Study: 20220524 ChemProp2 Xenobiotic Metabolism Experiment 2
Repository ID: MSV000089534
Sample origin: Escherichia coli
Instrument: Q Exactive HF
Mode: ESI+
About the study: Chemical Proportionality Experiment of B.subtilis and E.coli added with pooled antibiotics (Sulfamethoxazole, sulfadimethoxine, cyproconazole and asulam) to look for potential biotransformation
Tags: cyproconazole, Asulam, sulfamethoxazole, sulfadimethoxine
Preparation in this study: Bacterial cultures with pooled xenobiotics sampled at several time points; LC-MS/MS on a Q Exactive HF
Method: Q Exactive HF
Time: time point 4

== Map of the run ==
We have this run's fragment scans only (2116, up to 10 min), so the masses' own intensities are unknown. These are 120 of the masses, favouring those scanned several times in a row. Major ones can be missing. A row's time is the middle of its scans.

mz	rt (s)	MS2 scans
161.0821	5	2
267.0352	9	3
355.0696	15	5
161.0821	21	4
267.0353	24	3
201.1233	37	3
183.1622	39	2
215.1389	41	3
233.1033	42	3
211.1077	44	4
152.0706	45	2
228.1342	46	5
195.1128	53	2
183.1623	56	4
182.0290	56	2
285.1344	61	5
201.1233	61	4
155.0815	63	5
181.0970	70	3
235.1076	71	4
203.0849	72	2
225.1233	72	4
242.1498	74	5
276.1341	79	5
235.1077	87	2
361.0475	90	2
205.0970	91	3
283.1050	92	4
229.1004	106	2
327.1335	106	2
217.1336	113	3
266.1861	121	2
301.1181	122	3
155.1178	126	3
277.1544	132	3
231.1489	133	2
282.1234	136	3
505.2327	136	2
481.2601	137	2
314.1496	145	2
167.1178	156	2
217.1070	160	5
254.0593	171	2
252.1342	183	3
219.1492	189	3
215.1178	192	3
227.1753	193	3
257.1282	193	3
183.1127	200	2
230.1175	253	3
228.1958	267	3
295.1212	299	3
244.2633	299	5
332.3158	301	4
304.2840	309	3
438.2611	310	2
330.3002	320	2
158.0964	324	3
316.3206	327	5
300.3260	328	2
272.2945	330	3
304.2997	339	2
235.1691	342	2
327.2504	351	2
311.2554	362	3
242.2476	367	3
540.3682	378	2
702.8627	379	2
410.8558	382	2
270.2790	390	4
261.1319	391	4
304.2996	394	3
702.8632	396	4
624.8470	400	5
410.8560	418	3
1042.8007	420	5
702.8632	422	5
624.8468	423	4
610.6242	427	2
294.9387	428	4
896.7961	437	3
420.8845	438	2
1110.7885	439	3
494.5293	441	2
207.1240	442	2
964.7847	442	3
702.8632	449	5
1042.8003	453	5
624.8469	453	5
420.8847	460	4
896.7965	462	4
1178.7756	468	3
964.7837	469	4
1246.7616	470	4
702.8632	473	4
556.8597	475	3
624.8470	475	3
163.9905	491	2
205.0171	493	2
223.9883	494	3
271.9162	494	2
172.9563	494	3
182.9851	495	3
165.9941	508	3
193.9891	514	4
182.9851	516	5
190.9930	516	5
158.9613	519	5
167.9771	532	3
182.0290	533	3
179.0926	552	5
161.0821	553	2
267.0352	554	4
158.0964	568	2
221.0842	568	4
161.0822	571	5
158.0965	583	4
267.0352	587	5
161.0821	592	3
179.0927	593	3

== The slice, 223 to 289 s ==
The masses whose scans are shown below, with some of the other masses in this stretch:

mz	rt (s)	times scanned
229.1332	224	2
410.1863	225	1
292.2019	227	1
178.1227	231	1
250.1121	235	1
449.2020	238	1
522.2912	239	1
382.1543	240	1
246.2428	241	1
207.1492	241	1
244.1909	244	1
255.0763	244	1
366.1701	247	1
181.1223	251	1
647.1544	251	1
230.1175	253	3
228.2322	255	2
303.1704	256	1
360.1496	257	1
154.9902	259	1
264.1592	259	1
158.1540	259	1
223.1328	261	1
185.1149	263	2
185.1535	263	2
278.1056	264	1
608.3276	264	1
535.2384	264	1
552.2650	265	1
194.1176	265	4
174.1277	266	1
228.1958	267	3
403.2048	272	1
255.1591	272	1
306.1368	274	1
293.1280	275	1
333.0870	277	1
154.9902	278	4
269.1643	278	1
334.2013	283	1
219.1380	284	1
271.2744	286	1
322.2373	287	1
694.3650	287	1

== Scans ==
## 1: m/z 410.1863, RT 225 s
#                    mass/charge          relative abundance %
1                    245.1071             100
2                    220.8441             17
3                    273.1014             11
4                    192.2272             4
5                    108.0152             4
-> Ion C26H24N3O2+, likely [M+H]+ of C26H23N3O2; structure open. Estimated probability 0.71.
Fragment ions:
- 245.1071 C17H13N2+

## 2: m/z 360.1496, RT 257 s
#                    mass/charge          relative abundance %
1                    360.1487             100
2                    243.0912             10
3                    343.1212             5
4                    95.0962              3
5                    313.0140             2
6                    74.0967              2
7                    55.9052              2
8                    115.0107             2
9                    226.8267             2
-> Best ion formula, uncertain: C25H18N3+. A better scan would help confirm this.

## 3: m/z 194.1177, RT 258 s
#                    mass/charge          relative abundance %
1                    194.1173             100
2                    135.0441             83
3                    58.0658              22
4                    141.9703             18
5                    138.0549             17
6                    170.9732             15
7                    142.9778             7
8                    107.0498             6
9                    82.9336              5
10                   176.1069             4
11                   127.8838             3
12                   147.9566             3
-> Ion C11H16NO2+, likely [M+H]+ of C11H15NO2; structure open. A better scan would help confirm this. Estimated probability 0.85.
Fragment ions:
- 194.1173 C11H16NO2+ (precursor)
- 176.1069 C11H14NO+ loss of H2O
- 138.0549 C7H8NO2+ loss of C4H8
- 135.0441 C8H7O2+ loss of C3H9N
- 107.0498 C7H7O+ loss of C4H9NO
- 58.0658 C3H8N+

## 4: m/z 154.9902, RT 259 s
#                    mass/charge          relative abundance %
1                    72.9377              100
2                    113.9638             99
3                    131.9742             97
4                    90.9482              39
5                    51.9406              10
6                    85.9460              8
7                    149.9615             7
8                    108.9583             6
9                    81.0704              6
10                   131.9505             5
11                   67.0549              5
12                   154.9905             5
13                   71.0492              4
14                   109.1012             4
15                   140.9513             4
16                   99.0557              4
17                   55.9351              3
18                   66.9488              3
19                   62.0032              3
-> Likely inorganic or metal-containing ion. Estimated probability 0.80.

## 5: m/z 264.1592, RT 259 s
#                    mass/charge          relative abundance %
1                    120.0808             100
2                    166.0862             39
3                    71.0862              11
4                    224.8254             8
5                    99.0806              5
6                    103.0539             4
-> Ion C15H22NO3+, likely [M+H]+ of C15H21NO3; structure open. Estimated probability 0.97. Likely class: Carboxylic acids and derivatives.
Fragment ions:
- 166.0862 C9H12NO2+ loss of C6H10O
- 120.0808 C8H10N+
- 99.0806 C6H11O+
- 71.0862 C5H11+
Possible structures for C15H21NO3 [M+H]+ (probability):
- 10% Phe-C6:0, CCCCCC(=O)NC(Cc1ccccc1)C(=O)O
- 7% 2-(4-methylpentanoylamino)-3-phenylpropanoic acid, CC(C)CCC(=O)NC(Cc1ccccc1)C(=O)O
- 83% something else

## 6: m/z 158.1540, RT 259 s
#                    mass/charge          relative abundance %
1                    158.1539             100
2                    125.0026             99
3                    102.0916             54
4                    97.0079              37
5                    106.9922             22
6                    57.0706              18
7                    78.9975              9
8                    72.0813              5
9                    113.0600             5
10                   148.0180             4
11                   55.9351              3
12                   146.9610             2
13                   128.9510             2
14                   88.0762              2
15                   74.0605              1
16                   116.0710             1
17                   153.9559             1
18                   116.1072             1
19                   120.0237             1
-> Ion C9H20NO+, likely [M+H]+ of C9H19NO; structure open.

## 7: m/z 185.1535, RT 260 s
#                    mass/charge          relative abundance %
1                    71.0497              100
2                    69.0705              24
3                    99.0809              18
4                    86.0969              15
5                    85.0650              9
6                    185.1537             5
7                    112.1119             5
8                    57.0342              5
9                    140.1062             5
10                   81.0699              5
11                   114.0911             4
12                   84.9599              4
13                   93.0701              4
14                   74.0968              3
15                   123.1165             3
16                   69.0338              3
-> Low-mass fragments fit 112.1119 C7H14N+, 99.0809 C6H11O+, 85.0650 C5H9O+, 71.0497 C4H7O+, 69.0705 C5H9+.

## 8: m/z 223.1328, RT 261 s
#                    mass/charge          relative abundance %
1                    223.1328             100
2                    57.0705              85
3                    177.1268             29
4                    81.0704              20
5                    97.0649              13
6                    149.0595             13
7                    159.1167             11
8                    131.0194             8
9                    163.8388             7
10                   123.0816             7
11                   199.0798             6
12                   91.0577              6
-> Ion C13H19O3+, likely [M+H]+ of C13H18O3; structure open. Estimated probability 0.89.
Fragment ions:
- 223.1328 C13H19O3+ (precursor)
- 177.1268 C12H17O+ loss of CH2O2
- 159.1167 C12H15+ loss of CH2O2 + H2O
- 149.0595 C9H9O2+ loss of C4H10O
- 97.0649 C6H9O+
- 81.0704 C6H9+
- 57.0705 C4H9+

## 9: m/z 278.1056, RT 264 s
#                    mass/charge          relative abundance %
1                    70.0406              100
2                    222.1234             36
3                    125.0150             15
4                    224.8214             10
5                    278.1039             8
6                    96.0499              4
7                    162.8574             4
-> Ion C14H17ClN3O+, likely [M+H]+ of C14H16ClN3O; structure open. Estimated probability 0.74. Likely class: Benzene and substituted derivatives.
Fragment ions:
- 278.1039 C14H17ClN3O+ (precursor)
- 125.0150 C7H6Cl+

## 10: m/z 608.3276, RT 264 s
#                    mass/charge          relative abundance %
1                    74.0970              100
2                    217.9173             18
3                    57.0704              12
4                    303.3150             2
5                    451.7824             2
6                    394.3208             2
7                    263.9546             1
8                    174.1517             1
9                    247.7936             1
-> Low-mass fragments fit 74.0970 C4H12N+, 57.0704 C4H9+.

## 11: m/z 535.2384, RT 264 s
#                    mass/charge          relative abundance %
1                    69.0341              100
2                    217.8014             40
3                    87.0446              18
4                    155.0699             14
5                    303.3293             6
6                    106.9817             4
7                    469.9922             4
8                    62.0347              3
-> [M+H]+ of C24H38O13, probably CC(O)CC(=O)OC(C)CC(=O)OC(C)CC(=O)OC(C)CC(=O)OC(C)CC(=O)OC(C)CC(=O)O. Estimated probability 0.71.
Fragment ions:
- 155.0699 C8H11O3+
- 87.0446 C4H7O2+
- 69.0341 C4H5O+
Possible structures for C24H38O13 [M+H]+ (probability):
- 71% CC(O)CC(=O)OC(C)CC(=O)OC(C)CC(=O)OC(C)CC(=O)OC(C)CC(=O)OC(C)CC(=O)O
- 29% something else

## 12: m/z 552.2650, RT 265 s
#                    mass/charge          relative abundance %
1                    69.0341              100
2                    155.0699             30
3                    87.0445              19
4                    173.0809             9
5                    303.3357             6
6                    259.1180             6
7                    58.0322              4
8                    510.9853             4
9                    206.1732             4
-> Elutes with scan 11, and the two masses fit one molecule, C24H38O13, as [M+H]+ there and [M+NH4]+ here. [M+NH4]+ of C24H38O13, probably CC(O)CC(=O)OC(C)CC(=O)OC(C)CC(=O)OC(C)CC(=O)OC(C)CC(=O)OC(C)CC(=O)O. Estimated probability 0.78. Likely class: Carboxylic acids and derivatives.
Fragment ions:
- 259.1180 C12H19O6+
- 173.0809 C8H13O4+
- 155.0699 C8H11O3+
- 87.0445 C4H7O2+
- 69.0341 C4H5O+
Possible structures for C24H38O13 [M+NH4]+ (probability):
- 78% CC(O)CC(=O)OC(C)CC(=O)OC(C)CC(=O)OC(C)CC(=O)OC(C)CC(=O)OC(C)CC(=O)O
- 22% something else

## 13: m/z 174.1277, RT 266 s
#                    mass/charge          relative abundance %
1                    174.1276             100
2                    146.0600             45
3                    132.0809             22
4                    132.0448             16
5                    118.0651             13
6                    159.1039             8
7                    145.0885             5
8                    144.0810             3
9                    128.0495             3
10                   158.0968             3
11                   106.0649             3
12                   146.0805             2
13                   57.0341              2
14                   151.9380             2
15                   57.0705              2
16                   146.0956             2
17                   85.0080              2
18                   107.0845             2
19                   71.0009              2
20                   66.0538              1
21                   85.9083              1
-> Ion C12H16N+, likely [M+H]+ of C12H15N; structure open.

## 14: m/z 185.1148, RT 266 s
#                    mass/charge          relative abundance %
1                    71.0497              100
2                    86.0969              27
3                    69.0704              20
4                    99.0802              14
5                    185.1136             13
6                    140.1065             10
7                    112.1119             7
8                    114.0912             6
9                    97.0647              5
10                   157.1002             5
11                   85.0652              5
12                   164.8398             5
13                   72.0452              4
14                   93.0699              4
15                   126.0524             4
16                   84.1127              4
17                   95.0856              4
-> Low-mass fragments fit 114.0912 C6H12NO+, 112.1119 C7H14N+.

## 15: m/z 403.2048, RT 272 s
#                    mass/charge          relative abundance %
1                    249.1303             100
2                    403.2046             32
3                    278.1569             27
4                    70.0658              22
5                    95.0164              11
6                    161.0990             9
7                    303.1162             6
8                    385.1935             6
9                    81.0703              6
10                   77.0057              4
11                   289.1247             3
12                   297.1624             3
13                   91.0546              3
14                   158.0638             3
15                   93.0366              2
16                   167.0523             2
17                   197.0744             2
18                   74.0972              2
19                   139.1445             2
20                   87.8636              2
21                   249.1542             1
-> Candidate ion formulas, none certain: C22H31N2O3S+, score 0.83. If right, neutral C22H30N2O3S, [M+H]+. Assuming C22H31N2O3S+: fragments: 385.1935 C22H29N2O2S+, 303.1162 C16H19N2O2S+, 278.1569 C16H24NOS+, 249.1303 C15H21OS+, 161.0990 C8H17OS+, 95.0164 C2H7O2S+, 81.0703 C6H9+, 70.0658 C4H8N+.

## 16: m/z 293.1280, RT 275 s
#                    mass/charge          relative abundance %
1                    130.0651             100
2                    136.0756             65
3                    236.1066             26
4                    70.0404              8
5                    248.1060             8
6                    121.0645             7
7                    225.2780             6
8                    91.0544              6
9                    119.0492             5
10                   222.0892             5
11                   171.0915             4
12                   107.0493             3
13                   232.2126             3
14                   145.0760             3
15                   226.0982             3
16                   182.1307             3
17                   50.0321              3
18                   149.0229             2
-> Best ion formula, uncertain: C18H17N2O2+. Possibly formed in the source. Estimated probability 0.69.
Fragment ions:
- 236.1066 C16H14NO+ loss of C2H3NO
- 136.0756 C8H10NO+
- 130.0651 C9H8N+
- 121.0645 C8H9O+
- 119.0492 C8H7O+
- 91.0544 C7H7+

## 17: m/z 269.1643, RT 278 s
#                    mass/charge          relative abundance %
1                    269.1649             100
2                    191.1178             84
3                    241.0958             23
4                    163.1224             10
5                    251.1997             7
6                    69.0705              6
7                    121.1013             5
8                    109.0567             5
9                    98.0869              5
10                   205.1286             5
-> Best ion formula, uncertain: C17H21N2O+. Estimated probability 0.59.
Fragment ions:
- 269.1649 C17H21N2O+ (precursor)
- 191.1178 C11H15N2O+ loss of C6H6
- 163.1224 C10H15N2+
- 121.1013 C9H13+
- 69.0705 C5H9+

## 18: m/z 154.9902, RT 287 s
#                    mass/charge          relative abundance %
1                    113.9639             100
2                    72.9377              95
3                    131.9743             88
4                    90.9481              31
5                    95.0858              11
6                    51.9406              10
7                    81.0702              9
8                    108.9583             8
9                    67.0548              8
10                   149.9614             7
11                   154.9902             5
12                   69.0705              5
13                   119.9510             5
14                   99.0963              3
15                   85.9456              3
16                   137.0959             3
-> Likely inorganic or metal-containing ion. Estimated probability 0.80.

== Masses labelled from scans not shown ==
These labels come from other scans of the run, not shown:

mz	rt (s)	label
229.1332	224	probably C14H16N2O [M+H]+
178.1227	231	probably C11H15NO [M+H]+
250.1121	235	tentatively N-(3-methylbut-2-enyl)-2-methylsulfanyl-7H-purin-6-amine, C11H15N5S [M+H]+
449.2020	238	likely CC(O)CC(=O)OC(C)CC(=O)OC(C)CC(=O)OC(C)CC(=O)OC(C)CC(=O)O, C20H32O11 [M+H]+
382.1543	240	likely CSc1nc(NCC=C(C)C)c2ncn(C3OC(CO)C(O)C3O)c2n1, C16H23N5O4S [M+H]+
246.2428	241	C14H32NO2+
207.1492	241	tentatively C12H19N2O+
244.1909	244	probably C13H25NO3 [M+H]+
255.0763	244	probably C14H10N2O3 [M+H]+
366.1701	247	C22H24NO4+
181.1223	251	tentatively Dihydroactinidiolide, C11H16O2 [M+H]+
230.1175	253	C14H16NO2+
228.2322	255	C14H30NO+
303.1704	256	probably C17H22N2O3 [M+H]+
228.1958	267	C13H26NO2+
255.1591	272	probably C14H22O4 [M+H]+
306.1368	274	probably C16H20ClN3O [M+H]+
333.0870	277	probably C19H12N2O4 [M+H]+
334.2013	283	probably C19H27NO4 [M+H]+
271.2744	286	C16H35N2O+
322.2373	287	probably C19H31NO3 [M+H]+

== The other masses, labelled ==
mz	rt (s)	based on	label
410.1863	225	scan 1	probably C26H23N3O2 [M+H]+
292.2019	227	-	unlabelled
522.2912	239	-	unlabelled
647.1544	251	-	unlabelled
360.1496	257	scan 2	tentatively C25H18N3+
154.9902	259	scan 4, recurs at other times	probably an inorganic or metal-containing ion (perhaps background, or a peak's tail)
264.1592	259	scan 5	probably C15H21NO3 [M+H]+
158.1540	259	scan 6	probably C9H19NO [M+H]+
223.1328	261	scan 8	probably C13H18O3 [M+H]+
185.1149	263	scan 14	unlabelled
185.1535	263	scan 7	unlabelled
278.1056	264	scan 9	probably C14H16ClN3O [M+H]+
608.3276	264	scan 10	unlabelled
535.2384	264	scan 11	likely CC(O)CC(=O)OC(C)CC(=O)OC(C)CC(=O)OC(C)CC(=O)OC(C)CC(=O)OC(C)CC(=O)O, C24H38O13 [M+H]+, usually a lab contaminant
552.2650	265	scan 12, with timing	probably [M+NH4]+ of the molecule that gives 535.2384 (C24H38O13), usually a lab contaminant
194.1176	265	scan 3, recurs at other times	probably C11H15NO2 [M+H]+ (perhaps background, or a peak's tail)
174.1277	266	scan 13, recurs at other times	probably C12H15N [M+H]+ (perhaps background, or a peak's tail)
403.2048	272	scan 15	unlabelled
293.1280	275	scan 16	tentatively C18H17N2O2+
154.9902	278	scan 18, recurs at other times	probably an inorganic or metal-containing ion (perhaps background, or a peak's tail)
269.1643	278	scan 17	tentatively C17H21N2O+
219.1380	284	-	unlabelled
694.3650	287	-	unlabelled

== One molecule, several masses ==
- At 264 s, 2 masses probably come from one molecule, likely CC(O)CC(=O)OC(C)CC(=O)OC(C)CC(=O)OC(C)CC(=O)OC(C)CC(=O)OC(C)CC(=O)O (C24H38O13), usually a lab contaminant: 535.2384 [M+H]+ and 552.2650 [M+NH4]+.